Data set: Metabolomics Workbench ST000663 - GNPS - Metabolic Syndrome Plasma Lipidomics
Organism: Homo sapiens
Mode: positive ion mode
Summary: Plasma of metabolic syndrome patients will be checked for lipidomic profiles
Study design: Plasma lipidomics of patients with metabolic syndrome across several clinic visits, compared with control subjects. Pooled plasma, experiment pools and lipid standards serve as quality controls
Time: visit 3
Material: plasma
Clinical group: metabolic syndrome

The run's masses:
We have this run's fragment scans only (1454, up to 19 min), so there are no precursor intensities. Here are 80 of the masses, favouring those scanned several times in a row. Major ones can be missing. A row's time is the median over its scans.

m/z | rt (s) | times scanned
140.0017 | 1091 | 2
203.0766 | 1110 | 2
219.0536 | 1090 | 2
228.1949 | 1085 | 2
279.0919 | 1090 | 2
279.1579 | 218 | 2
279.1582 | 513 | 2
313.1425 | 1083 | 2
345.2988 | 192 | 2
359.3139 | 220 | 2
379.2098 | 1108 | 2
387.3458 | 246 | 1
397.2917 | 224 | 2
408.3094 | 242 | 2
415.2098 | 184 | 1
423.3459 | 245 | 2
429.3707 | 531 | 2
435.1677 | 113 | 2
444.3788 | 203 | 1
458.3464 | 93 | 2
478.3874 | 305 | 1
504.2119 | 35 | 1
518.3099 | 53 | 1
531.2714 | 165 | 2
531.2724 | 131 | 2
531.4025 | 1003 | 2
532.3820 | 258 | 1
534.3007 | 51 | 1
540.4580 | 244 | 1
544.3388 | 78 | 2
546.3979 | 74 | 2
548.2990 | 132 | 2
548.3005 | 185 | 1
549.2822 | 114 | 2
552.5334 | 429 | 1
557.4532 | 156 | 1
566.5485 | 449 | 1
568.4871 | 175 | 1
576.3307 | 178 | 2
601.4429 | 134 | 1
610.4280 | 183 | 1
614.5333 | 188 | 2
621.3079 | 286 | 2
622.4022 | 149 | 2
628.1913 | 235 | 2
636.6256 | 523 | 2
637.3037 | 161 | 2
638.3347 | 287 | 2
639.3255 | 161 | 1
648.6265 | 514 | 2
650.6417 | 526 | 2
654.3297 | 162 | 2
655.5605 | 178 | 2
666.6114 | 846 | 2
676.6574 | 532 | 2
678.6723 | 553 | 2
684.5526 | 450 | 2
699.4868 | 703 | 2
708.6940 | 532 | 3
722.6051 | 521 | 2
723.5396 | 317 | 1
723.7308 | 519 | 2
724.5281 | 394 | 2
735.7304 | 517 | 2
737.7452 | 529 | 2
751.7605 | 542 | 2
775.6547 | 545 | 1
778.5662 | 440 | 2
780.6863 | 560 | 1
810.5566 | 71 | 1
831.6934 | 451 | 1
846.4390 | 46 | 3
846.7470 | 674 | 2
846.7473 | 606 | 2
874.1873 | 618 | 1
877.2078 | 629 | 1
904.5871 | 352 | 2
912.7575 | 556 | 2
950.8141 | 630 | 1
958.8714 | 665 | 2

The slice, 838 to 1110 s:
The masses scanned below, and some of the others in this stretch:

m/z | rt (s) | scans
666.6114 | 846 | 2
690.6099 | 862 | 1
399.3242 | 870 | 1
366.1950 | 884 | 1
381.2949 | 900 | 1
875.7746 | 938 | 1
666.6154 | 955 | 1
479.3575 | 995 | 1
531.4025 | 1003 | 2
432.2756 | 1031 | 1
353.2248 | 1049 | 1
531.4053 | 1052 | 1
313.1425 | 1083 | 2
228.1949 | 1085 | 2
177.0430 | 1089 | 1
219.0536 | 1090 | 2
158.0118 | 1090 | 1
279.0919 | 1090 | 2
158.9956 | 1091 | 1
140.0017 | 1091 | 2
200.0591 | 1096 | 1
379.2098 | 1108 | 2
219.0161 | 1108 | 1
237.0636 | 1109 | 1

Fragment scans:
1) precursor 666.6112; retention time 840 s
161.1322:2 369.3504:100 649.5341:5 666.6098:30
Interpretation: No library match. Candidate ion formulas, none certain: C45H80NO2+, score 0.52. If right, neutral C45H76O2, [M+NH4]+.

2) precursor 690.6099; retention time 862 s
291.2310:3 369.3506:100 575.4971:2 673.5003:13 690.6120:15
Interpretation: A weak lead: CE 20:4, C47H76O2, [M+NH4]+.
Peak formulas, by exact mass:
  m/z 369.3506 C27H45+
  m/z 690.6120 precursor

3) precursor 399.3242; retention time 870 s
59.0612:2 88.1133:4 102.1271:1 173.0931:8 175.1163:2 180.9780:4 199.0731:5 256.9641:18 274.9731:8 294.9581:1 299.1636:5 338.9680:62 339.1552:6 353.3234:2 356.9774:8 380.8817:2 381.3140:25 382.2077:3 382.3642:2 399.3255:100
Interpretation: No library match. No formula scored well. Neutral losses: H2O to 381.3140. By mass alone: 88.1133 C5H14N+.

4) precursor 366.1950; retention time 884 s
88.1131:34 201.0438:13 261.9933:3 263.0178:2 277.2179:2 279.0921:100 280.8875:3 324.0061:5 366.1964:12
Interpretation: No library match. Candidate ion formulas, none certain: C25H24N3+, score 0.22. By mass alone: 88.1131 C5H14N+.

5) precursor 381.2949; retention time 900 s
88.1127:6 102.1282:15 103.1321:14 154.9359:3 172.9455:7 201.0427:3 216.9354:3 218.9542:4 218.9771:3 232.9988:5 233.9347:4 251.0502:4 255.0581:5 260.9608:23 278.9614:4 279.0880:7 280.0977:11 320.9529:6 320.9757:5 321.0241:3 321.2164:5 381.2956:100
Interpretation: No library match. No formula scored well. By mass alone: 102.1282 C6H16N+, 88.1127 C5H14N+.

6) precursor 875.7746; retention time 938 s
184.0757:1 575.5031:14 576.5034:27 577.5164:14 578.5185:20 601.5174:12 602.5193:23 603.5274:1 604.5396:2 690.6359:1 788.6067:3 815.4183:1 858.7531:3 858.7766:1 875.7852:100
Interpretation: Best formula C54H99NO6 as [M+NH4]+; not identified further.
Peak formulas, by exact mass:
  m/z 578.5185 C36H68NO4+
  m/z 603.5274 C34H71N2O6+
  m/z 858.7531 C54H100NO6+ loss of NH3
  m/z 875.7852 precursor

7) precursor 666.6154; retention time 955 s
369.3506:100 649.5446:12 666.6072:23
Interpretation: Lipid: CE 18:2 (C45H76O2, [M+NH4]+). The chain is known only by its carbons and double bonds.
Peak formulas, by exact mass:
  m/z 369.3506 C27H45+

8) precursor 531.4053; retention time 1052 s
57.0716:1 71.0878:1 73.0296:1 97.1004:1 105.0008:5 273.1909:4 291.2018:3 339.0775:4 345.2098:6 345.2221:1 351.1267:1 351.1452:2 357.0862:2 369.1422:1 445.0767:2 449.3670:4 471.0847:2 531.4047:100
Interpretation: [M+H]+ of C30H58O5S; probably CCCCCCCCCCCCOC(=O)CCSCCC(=O)OCCCCCCC(O)CCCCC or a near isomer.

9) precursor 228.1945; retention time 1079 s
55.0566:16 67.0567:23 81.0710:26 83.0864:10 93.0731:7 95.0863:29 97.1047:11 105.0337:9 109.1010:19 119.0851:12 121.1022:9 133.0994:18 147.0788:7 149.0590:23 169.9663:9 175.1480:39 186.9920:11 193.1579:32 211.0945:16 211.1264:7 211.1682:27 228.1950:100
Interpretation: Composition C13H26NO2+; not identified further. Likely class: Fatty Acyls.
Peak formulas, by exact mass:
  m/z 81.0710 C6H9+
  m/z 83.0864 C6H11+
  m/z 95.0863 C7H11+
  m/z 109.1010 C8H13+
  m/z 119.0851 C9H11+
  m/z 121.1022 C9H13+
  m/z 175.1480 C13H19+ loss of 2 H2O + NH3
  m/z 193.1579 C13H21O+ loss of H2O + NH3
  m/z 211.1682 C13H23O2+ loss of NH3
  m/z 228.1950 precursor

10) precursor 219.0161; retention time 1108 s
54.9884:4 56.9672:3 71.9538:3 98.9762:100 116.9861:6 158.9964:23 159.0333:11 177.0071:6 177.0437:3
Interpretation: Likely metal adduct ion.

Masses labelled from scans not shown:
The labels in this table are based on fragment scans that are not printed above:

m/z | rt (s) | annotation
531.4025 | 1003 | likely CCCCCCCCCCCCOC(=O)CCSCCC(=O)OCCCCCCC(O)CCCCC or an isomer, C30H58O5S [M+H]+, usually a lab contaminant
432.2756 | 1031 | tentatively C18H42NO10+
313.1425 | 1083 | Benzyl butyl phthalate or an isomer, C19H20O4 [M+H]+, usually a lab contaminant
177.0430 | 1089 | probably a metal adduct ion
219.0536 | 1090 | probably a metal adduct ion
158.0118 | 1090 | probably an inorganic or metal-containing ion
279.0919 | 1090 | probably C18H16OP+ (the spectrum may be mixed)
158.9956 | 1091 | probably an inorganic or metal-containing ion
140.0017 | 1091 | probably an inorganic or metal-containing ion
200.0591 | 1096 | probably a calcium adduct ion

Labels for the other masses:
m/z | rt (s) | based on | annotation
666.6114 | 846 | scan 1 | unlabelled
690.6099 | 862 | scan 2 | tentatively CE 20:4, C47H76O2 [M+NH4]+
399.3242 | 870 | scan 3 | unlabelled
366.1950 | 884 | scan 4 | unlabelled
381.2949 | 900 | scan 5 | unlabelled
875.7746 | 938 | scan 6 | probably C54H99NO6 [M+NH4]+
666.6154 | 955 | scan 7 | CE 18:2, C45H76O2 [M+NH4]+
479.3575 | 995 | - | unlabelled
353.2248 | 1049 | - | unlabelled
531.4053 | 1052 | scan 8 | likely CCCCCCCCCCCCOC(=O)CCSCCC(=O)OCCCCCCC(O)CCCCC or an isomer, C30H58O5S [M+H]+, usually a lab contaminant
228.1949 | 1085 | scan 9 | C13H26NO2+
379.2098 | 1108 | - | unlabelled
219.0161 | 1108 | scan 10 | probably a metal adduct ion
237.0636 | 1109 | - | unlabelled